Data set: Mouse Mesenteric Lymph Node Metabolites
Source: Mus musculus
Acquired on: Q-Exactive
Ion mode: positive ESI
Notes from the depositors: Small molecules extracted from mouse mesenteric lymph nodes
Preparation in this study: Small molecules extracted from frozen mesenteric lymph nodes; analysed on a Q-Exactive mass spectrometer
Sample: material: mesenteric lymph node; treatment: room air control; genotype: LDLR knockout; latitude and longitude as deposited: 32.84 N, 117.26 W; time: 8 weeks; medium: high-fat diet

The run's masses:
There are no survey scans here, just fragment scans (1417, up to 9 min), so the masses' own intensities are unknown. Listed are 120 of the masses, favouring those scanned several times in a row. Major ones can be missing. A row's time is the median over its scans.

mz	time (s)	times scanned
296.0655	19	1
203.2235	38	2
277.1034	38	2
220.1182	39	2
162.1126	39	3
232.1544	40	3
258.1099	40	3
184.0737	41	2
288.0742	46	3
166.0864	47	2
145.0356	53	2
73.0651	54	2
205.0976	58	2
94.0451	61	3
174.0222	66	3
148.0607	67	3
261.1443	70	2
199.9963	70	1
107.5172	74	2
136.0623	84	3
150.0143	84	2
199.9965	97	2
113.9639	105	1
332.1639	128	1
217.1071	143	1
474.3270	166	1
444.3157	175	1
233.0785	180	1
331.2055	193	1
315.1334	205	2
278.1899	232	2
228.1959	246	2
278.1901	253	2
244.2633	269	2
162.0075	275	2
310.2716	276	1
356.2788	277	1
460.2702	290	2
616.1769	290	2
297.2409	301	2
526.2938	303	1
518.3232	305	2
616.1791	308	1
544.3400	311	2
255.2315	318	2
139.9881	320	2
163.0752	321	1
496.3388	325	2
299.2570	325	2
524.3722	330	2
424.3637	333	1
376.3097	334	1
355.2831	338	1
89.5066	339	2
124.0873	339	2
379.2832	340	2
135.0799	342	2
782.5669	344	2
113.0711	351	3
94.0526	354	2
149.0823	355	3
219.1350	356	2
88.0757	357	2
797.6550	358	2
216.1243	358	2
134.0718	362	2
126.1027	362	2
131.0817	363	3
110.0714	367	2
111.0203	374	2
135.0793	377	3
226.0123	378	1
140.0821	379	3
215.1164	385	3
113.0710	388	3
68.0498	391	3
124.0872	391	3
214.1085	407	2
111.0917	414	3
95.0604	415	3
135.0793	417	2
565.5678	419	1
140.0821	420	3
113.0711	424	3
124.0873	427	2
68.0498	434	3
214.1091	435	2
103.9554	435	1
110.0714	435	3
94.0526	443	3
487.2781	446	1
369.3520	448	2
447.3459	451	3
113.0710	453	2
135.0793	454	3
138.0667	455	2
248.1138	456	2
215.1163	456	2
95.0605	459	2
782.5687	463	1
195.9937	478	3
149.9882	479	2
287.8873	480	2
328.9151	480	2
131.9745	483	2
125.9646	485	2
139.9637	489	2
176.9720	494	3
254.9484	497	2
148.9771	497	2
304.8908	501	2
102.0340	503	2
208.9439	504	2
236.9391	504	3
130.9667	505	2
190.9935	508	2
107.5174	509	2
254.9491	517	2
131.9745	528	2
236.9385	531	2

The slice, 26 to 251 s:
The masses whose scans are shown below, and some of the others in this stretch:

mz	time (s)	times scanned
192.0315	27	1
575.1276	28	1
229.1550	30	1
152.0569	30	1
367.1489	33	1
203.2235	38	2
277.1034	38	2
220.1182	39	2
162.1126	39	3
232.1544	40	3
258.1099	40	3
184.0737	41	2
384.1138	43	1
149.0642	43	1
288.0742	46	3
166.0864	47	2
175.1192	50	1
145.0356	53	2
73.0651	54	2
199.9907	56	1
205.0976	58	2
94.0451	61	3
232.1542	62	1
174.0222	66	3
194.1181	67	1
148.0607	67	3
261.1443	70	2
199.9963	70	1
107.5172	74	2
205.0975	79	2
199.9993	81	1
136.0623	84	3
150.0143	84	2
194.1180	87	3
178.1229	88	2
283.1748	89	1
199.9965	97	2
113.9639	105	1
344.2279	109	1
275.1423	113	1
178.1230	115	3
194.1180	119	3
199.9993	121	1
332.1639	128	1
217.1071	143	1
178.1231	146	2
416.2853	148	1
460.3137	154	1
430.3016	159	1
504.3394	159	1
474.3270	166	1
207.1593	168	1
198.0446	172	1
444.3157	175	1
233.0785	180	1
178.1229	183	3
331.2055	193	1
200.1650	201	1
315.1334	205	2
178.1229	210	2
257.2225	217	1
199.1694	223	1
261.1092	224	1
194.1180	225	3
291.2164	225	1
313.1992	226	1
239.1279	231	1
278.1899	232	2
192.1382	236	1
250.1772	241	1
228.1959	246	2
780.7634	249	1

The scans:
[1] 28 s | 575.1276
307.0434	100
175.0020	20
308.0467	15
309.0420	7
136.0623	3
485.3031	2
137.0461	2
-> No confident formula. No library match.

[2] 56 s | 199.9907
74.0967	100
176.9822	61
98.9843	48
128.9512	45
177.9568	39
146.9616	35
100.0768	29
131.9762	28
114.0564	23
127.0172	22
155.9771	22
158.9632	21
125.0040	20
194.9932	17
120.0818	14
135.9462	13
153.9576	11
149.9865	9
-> Likely inorganic or metal-containing ion. (p = 0.80)

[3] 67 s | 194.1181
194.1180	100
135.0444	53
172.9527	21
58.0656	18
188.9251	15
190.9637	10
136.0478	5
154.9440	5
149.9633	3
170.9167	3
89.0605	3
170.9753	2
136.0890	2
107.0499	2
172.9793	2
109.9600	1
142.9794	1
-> Ion formula C11H16NO2+; adduct and structure open. (p = 0.99).
Fragment ions:
m/z 194.1180 C11H16NO2+ (precursor)
m/z 135.0444 C8H7O2+
m/z 107.0499 C7H7O+
m/z 58.0656 C3H8N+

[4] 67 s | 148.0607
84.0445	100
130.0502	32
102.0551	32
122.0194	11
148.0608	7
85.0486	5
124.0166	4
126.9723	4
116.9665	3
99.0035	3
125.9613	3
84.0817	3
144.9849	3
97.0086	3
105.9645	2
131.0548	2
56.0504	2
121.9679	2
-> Putatively glutamic acid (C5H9NO4, [M+H]+): NC(CCC(=O)O)C(=O)O. Belongs to Carboxylic acids and derivatives.
Fragment ions:
m/z 148.0608 C5H10NO4+ (precursor)
m/z 130.0502 C5H8NO3+
m/z 102.0551 C4H8NO2+
m/z 84.0445 C4H6NO+
m/z 56.0504 C3H6N+

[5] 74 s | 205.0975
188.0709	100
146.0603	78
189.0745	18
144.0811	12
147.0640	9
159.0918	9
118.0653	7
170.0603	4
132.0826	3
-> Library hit: Tryptophan; C11H12N2O2; [M+H]+; NC(Cc1c[nH]c2ccccc12)C(=O)O. Ambiguous: O=C(O)CNCc1c[nH]c2ccccc12 fits too. (Indoles and derivatives).
Fragment ions:
m/z 188.0709 C11H10NO2+
m/z 170.0603 C11H8NO+
m/z 159.0918 C10H11N2+
m/z 146.0603 C9H8NO+
m/z 144.0811 C10H10N+
m/z 118.0653 C8H8N+

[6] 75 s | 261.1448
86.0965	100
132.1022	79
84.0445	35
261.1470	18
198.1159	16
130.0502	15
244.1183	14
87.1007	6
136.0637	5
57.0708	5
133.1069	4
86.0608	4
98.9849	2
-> [M+H]+, C11H20N2O5, CC(C)CC(NC(=O)CCC(N)C(=O)O)C(=O)O, gamma-Glutamylleucine [level 2] Stereochemistry is not determined. Compound class: Carboxylic acids and derivatives.
Fragment ions:
m/z 261.1470 C11H21N2O5+ (precursor)
m/z 244.1183 C11H18NO5+
m/z 132.1022 C6H14NO2+
m/z 130.0502 C5H8NO3+
m/z 86.0965 C5H12N+
m/z 86.0608 C4H8NO+
m/z 84.0445 C4H6NO+

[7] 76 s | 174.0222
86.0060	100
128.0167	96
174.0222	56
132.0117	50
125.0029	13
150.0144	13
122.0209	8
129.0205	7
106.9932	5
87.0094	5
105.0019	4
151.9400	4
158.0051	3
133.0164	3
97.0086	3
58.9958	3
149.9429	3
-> C6H8NO3S+; most likely C6H7NO3S as [M+H]+. No structure assigned. (p = 0.92).
Fragment ions:
m/z 174.0222 C6H8NO3S+ (precursor)
m/z 132.0117 C4H6NO2S+
m/z 128.0167 C5H6NOS+
m/z 86.0060 C3H4NS+
Ranked candidates for C6H7NO3S [M+H]+:
CC(=O)C1=NC(C(=O)O)CS1 (in silico): 17%
7-oxo-4-thia-1-azabicyclo[3.2.0]heptane-2-carboxylic acid, O=C(O)C1CSC2CC(=O)N21: 11%
7-oxo-4-thia-1-azabicyclo[3.2.0]heptane-3-carboxylic acid, O=C(O)C1CN2C(=O)CC2S1: 4%
not listed: 68%

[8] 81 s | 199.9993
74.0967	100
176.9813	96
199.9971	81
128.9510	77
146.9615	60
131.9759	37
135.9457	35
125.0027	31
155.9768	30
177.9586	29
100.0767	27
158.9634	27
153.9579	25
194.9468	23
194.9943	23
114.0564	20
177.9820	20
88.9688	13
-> Likely inorganic or metal-containing ion. (p = 0.80)

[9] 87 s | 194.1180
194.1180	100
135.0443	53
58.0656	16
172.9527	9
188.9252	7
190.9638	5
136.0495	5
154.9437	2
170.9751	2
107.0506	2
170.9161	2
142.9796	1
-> Ion formula C11H16NO2+; adduct and structure open. (p = 0.99).
Fragment ions:
m/z 194.1180 C11H16NO2+ (precursor)
m/z 135.0443 C8H7O2+
m/z 58.0656 C3H8N+
Ranked candidates for C11H16NO2 [M]+:
(4-carboxyphenyl)methyl-trimethylazanium, C[N+](C)(C)Cc1ccc(C(=O)O)cc1: 15%
C[N+](C)(C)CC(=O)c1ccc(O)cc1 (in silico): 7%
not listed: 78%

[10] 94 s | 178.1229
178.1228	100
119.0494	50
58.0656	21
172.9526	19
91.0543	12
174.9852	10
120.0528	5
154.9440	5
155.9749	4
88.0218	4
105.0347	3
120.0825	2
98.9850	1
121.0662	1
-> Ion formula C11H16NO+; adduct and structure open. (p = 0.99). Likely class: Benzene and substituted derivatives.
Fragment ions:
m/z 178.1228 C11H16NO+ (precursor)
m/z 119.0494 C8H7O+
m/z 105.0347 C7H5O+
m/z 91.0543 C7H7+
m/z 58.0656 C3H8N+
Ranked candidates for C11H16NO [M]+:
(2-formylphenyl)methyl-trimethylazanium, C[N+](C)(C)Cc1ccccc1C=O: 28%
(3-formylphenyl)methyl-trimethylazanium, C[N+](C)(C)Cc1cccc(C=O)c1: 22%
trimethyl(phenacyl)azanium, C[N+](C)(C)CC(=O)c1ccccc1: 10%
not listed: 40%

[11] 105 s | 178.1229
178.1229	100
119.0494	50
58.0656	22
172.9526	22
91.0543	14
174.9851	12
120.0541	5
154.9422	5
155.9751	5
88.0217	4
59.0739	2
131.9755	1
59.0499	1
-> Ion formula C11H16NO+; adduct and structure open. (p = 0.99). Likely class: Benzene and substituted derivatives.
Fragment ions:
m/z 178.1229 C11H16NO+ (precursor)
m/z 119.0494 C8H7O+
m/z 91.0543 C7H7+
m/z 58.0656 C3H8N+
Ranked candidates for C11H16NO [M]+:
(2-formylphenyl)methyl-trimethylazanium, C[N+](C)(C)Cc1ccccc1C=O: 28%
(3-formylphenyl)methyl-trimethylazanium, C[N+](C)(C)Cc1cccc(C=O)c1: 22%
trimethyl(phenacyl)azanium, C[N+](C)(C)CC(=O)c1ccccc1: 10%
not listed: 40%

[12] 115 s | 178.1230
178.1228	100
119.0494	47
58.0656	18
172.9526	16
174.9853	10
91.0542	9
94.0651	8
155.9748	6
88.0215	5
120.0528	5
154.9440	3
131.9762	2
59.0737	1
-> Ion formula C11H16NO+; adduct and structure open. (p = 0.99). Likely class: Benzene and substituted derivatives.
Fragment ions:
m/z 178.1228 C11H16NO+ (precursor)
m/z 119.0494 C8H7O+
m/z 94.0651 C6H8N+
m/z 91.0542 C7H7+
m/z 58.0656 C3H8N+
Ranked candidates for C11H16NO [M]+:
(2-formylphenyl)methyl-trimethylazanium, C[N+](C)(C)Cc1ccccc1C=O: 28%
(3-formylphenyl)methyl-trimethylazanium, C[N+](C)(C)Cc1cccc(C=O)c1: 22%
trimethyl(phenacyl)azanium, C[N+](C)(C)CC(=O)c1ccccc1: 10%
not listed: 40%

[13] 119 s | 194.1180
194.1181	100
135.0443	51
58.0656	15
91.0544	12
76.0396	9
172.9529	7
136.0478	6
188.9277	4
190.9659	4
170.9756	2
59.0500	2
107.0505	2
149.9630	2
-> Ion formula C11H16NO2+; adduct and structure open. (p = 1.00).
Fragment ions:
m/z 194.1181 C11H16NO2+ (precursor)
m/z 135.0443 C8H7O2+
m/z 91.0544 C7H7+
m/z 76.0396 C2H6NO2+
m/z 59.0500 C3H7O+
m/z 58.0656 C3H8N+

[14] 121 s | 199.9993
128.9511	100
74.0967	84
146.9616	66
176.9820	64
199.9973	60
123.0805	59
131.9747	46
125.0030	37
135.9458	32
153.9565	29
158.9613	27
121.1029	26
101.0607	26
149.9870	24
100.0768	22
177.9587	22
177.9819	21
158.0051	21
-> Likely inorganic or metal-containing ion. (p = 0.80)

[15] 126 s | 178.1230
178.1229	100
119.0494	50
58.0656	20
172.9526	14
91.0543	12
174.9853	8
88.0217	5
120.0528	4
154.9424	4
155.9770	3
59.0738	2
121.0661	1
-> Ion formula C11H16NO+; adduct and structure open. (p = 0.99). Likely class: Benzene and substituted derivatives.
Fragment ions:
m/z 178.1229 C11H16NO+ (precursor)
m/z 119.0494 C8H7O+
m/z 91.0543 C7H7+
m/z 58.0656 C3H8N+
Ranked candidates for C11H16NO [M]+:
(2-formylphenyl)methyl-trimethylazanium, C[N+](C)(C)Cc1ccccc1C=O: 28%
(3-formylphenyl)methyl-trimethylazanium, C[N+](C)(C)Cc1cccc(C=O)c1: 22%
trimethyl(phenacyl)azanium, C[N+](C)(C)CC(=O)c1ccccc1: 10%
not listed: 40%

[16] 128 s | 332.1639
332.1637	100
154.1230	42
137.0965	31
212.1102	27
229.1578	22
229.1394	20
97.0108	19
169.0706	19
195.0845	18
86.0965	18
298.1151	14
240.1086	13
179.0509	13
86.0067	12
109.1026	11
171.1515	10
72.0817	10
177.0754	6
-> Small ions: 86.0965 C5H12N+, 72.0817 C4H10N+. Ranked ion formulas (unconfirmed): C14H26N3O4S+, score 0.22. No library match.

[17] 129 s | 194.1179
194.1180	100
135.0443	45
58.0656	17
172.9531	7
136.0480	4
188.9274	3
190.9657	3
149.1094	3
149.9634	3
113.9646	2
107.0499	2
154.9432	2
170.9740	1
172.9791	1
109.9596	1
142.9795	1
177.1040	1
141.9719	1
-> Ion formula C11H16NO2+; adduct and structure open. (p = 0.99).
Fragment ions:
m/z 194.1180 C11H16NO2+ (precursor)
m/z 135.0443 C8H7O2+
m/z 107.0499 C7H7O+
m/z 58.0656 C3H8N+
Ranked candidates for C11H16NO2 [M]+:
(4-carboxyphenyl)methyl-trimethylazanium, C[N+](C)(C)Cc1ccc(C(=O)O)cc1: 15%
C[N+](C)(C)CC(=O)c1ccc(O)cc1 (in silico): 7%
not listed: 78%

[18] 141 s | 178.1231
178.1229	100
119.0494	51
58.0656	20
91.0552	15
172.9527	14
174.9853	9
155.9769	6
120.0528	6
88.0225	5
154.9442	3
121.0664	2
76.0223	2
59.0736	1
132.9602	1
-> Ion formula C11H16NO+; adduct and structure open. (p = 0.99). Likely class: Benzene and substituted derivatives.
Fragment ions:
m/z 178.1229 C11H16NO+ (precursor)
m/z 119.0494 C8H7O+
m/z 91.0552 C7H7+
m/z 58.0656 C3H8N+
Ranked candidates for C11H16NO [M]+:
(2-formylphenyl)methyl-trimethylazanium, C[N+](C)(C)Cc1ccccc1C=O: 28%
(3-formylphenyl)methyl-trimethylazanium, C[N+](C)(C)Cc1cccc(C=O)c1: 22%
trimethyl(phenacyl)azanium, C[N+](C)(C)CC(=O)c1ccccc1: 10%
not listed: 40%

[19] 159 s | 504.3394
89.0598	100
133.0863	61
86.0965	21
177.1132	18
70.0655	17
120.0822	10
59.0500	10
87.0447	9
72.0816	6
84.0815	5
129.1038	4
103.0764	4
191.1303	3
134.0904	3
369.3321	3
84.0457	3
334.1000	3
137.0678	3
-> Tentative composition C22H50NO11+. (p = 0.70).
Fragment ions:
m/z 177.1132 C8H17O4+
m/z 133.0863 C6H13O3+
m/z 89.0598 C4H9O2+
m/z 87.0447 C4H7O2+
m/z 59.0500 C3H7O+

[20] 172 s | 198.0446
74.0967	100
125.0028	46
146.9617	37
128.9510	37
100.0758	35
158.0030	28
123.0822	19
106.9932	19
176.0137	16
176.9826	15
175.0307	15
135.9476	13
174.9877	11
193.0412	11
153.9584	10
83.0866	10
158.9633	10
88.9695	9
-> Small ions: 74.0967 C4H12N+. No confident formula. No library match.

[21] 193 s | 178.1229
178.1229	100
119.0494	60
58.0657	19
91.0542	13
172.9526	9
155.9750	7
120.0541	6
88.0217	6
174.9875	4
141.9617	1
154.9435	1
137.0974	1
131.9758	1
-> Ion formula C11H16NO+; adduct and structure open. (p = 1.00).
Fragment ions:
m/z 178.1229 C11H16NO+ (precursor)
m/z 119.0494 C8H7O+
m/z 91.0542 C7H7+
m/z 58.0657 C3H8N+
Ranked candidates for C11H16NO [M]+:
(3-formylphenyl)methyl-trimethylazanium, C[N+](C)(C)Cc1cccc(C=O)c1: 34%
(2-formylphenyl)methyl-trimethylazanium, C[N+](C)(C)Cc1ccccc1C=O: 27%
trimethyl(phenacyl)azanium, C[N+](C)(C)CC(=O)c1ccccc1: 16%
(4-formylphenyl)methyl-trimethylazanium, C[N+](C)(C)Cc1ccc(C=O)cc1: 4%
not listed: 19%

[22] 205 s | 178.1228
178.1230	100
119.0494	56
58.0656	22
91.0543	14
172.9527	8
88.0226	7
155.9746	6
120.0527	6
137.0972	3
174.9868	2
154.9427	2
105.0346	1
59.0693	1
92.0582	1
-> Ion formula C11H16NO+; adduct and structure open. (p = 1.00).
Fragment ions:
m/z 178.1230 C11H16NO+ (precursor)
m/z 137.0972 C9H13O+
m/z 119.0494 C8H7O+
m/z 91.0543 C7H7+
m/z 58.0656 C3H8N+
Ranked candidates for C11H16NO [M]+:
(3-formylphenyl)methyl-trimethylazanium, C[N+](C)(C)Cc1cccc(C=O)c1: 34%
(2-formylphenyl)methyl-trimethylazanium, C[N+](C)(C)Cc1ccccc1C=O: 27%
trimethyl(phenacyl)azanium, C[N+](C)(C)CC(=O)c1ccccc1: 16%
(4-formylphenyl)methyl-trimethylazanium, C[N+](C)(C)Cc1ccc(C=O)cc1: 4%
not listed: 19%

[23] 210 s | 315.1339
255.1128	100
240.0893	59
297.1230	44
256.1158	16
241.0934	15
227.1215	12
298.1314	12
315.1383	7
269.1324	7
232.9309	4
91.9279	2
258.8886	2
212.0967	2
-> C17H19N2O4+; most likely C17H18N2O4 as [M+H]+. No structure assigned. (p = 0.95).
Fragment ions:
m/z 298.1314 C17H18N2O3+•
m/z 297.1230 C17H17N2O3+
m/z 255.1128 C15H15N2O2+
m/z 240.0893 C14H12N2O2+•

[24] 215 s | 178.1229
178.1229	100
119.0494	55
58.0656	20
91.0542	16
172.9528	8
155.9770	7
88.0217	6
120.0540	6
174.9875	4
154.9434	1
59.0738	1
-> Ion formula C11H16NO+; adduct and structure open. (p = 1.00).
Fragment ions:
m/z 178.1229 C11H16NO+ (precursor)
m/z 119.0494 C8H7O+
m/z 91.0542 C7H7+
m/z 58.0656 C3H8N+
Ranked candidates for C11H16NO [M]+:
(3-formylphenyl)methyl-trimethylazanium, C[N+](C)(C)Cc1cccc(C=O)c1: 34%
(2-formylphenyl)methyl-trimethylazanium, C[N+](C)(C)Cc1ccccc1C=O: 27%
trimethyl(phenacyl)azanium, C[N+](C)(C)CC(=O)c1ccccc1: 16%
(4-formylphenyl)methyl-trimethylazanium, C[N+](C)(C)Cc1ccc(C=O)cc1: 4%
not listed: 19%

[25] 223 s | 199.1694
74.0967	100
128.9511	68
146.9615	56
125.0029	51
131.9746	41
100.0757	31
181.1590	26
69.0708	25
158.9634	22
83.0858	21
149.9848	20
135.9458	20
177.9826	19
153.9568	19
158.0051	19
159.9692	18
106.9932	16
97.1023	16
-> C12H23O2+; most likely C12H22O2 as [M+H]+. No structure assigned. Some main peaks are unassigned, so the spectrum may be mixed.

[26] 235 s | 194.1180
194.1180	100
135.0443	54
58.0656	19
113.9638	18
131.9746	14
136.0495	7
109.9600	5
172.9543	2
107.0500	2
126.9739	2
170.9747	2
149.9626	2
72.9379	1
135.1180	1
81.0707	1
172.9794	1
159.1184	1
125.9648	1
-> Ion formula C11H16NO2+; adduct and structure open. (p = 0.92).
Fragment ions:
m/z 194.1180 C11H16NO2+ (precursor)
m/z 135.0443 C8H7O2+
m/z 107.0500 C7H7O+
m/z 58.0656 C3H8N+
Ranked candidates for C11H16NO2 [M]+:
(4-carboxyphenyl)methyl-trimethylazanium, C[N+](C)(C)Cc1ccc(C(=O)O)cc1: 22%
(3-carboxyphenyl)methyl-trimethylazanium, C[N+](C)(C)Cc1cccc(C(=O)O)c1: 6%
not listed: 72%

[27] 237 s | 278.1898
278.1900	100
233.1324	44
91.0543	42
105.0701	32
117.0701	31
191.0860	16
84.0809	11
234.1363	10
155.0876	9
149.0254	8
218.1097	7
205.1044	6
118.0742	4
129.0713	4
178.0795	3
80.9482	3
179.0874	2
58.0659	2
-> Ion formula C20H24N+; adduct and structure open. (p = 1.00). Likely class: Dibenzocycloheptenes.
Fragment ions:
m/z 278.1900 C20H24N+ (precursor)
m/z 233.1324 C18H17+
m/z 218.1097 C17H14+•
m/z 191.0860 C15H11+
m/z 117.0701 C9H9+
m/z 105.0701 C8H9+
m/z 91.0543 C7H7+
m/z 84.0809 C5H10N+
m/z 58.0659 C3H8N+

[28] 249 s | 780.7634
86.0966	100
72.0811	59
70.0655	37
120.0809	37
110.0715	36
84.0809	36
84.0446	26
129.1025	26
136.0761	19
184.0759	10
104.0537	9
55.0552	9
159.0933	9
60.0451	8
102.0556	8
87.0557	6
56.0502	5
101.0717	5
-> Small ions: 120.0809 C8H10N+, 102.0556 C4H8NO2+, 101.0717 C4H9N2O+, 87.0557 C3H7N2O+, 86.0966 C5H12N+, 84.0809 C5H10N+, 84.0446 C4H6NO+, 72.0811 C4H10N+, 70.0655 C4H8N+, 60.0451 C2H6NO+, 56.0502 C3H6N+, 55.0552 C4H7+. No confident formula. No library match.

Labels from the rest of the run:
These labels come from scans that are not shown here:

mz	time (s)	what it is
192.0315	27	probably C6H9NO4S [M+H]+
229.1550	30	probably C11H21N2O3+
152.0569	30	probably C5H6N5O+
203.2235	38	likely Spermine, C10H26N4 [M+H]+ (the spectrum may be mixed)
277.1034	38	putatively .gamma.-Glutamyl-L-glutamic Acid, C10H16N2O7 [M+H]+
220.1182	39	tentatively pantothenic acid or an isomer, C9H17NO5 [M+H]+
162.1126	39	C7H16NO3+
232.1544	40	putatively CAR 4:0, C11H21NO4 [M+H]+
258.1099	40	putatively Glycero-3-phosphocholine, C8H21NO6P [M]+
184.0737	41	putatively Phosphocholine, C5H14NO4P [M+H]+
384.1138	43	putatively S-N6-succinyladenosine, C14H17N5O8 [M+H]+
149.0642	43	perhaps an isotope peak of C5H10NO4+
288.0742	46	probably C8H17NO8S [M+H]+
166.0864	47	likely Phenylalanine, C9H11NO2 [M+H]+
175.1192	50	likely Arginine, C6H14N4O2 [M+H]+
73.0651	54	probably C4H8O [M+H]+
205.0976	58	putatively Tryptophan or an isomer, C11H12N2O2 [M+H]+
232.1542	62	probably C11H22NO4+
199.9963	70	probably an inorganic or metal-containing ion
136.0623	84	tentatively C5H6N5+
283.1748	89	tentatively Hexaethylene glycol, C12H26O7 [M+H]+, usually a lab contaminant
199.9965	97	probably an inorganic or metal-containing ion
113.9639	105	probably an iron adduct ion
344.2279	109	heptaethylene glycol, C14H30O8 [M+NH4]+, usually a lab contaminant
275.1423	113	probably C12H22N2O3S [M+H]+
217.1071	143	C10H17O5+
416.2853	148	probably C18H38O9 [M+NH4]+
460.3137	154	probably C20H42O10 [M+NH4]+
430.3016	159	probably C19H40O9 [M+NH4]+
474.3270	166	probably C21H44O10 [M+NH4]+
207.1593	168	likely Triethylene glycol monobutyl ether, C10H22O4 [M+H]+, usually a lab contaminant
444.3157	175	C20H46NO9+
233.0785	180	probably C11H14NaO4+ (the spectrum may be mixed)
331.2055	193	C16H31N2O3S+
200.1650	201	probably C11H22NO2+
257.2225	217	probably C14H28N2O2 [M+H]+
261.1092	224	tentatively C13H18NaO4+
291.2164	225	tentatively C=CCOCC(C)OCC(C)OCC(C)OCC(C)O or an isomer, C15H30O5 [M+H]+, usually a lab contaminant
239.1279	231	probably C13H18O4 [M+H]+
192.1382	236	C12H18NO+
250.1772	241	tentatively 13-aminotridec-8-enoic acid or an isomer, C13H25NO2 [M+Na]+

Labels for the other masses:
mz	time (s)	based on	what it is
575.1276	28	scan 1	no label
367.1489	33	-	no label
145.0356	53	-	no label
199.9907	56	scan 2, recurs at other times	probably an inorganic or metal-containing ion (perhaps background, or a peak's tail)
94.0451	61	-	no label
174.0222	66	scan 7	probably C6H7NO3S [M+H]+
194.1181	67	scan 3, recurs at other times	C11H16NO2+ (perhaps background, or a peak's tail)
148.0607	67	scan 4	putatively glutamic acid, C5H9NO4 [M+H]+
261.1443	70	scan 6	putatively gamma-Glutamylleucine or an isomer, C11H20N2O5 [M+H]+
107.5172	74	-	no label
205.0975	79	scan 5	putatively Tryptophan or an isomer, C11H12N2O2 [M+H]+
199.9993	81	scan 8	probably an inorganic or metal-containing ion
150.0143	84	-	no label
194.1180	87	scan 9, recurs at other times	C11H16NO2+ (perhaps background, or a peak's tail)
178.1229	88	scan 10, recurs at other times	C11H16NO+ (perhaps background, or a peak's tail)
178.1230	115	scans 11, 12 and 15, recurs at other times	C11H16NO+ (perhaps background, or a peak's tail)
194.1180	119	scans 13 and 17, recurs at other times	C11H16NO2+ (perhaps background, or a peak's tail)
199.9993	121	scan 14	probably an inorganic or metal-containing ion
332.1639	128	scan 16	no label
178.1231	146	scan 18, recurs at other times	C11H16NO+ (perhaps background, or a peak's tail)
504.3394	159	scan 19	tentatively C22H50NO11+
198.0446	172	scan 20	no label
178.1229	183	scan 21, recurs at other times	C11H16NO+ (perhaps background, or a peak's tail)
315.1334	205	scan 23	probably C17H18N2O4 [M+H]+
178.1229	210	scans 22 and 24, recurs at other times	C11H16NO+ (perhaps background, or a peak's tail)
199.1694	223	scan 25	probably C12H22O2 [M+H]+ (the spectrum may be mixed)
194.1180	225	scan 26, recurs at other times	C11H16NO2+ (perhaps background, or a peak's tail)
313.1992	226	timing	probably [M+Na]+ of the molecule that gives 291.2164 (tentatively C=CCOCC(C)OCC(C)OCC(C)OCC(C)O or an isomer), usually a lab contaminant
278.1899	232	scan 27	C20H24N+
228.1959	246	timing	probably [M+H]+ of the molecule that gives 250.1772 (tentatively 13-aminotridec-8-enoic acid or an isomer)
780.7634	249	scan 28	no label

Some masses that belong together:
- At 225 s, 2 masses probably come from one molecule, tentatively C=CCOCC(C)OCC(C)OCC(C)OCC(C)O or an isomer (C15H30O5), usually a lab contaminant: 291.2164 [M+H]+ and 313.1992 [M+Na]+.
- At 241 s, 2 masses probably come from one molecule, tentatively 13-aminotridec-8-enoic acid or an isomer (C13H25NO2): 250.1772 [M+Na]+ and 228.1959 [M+H]+.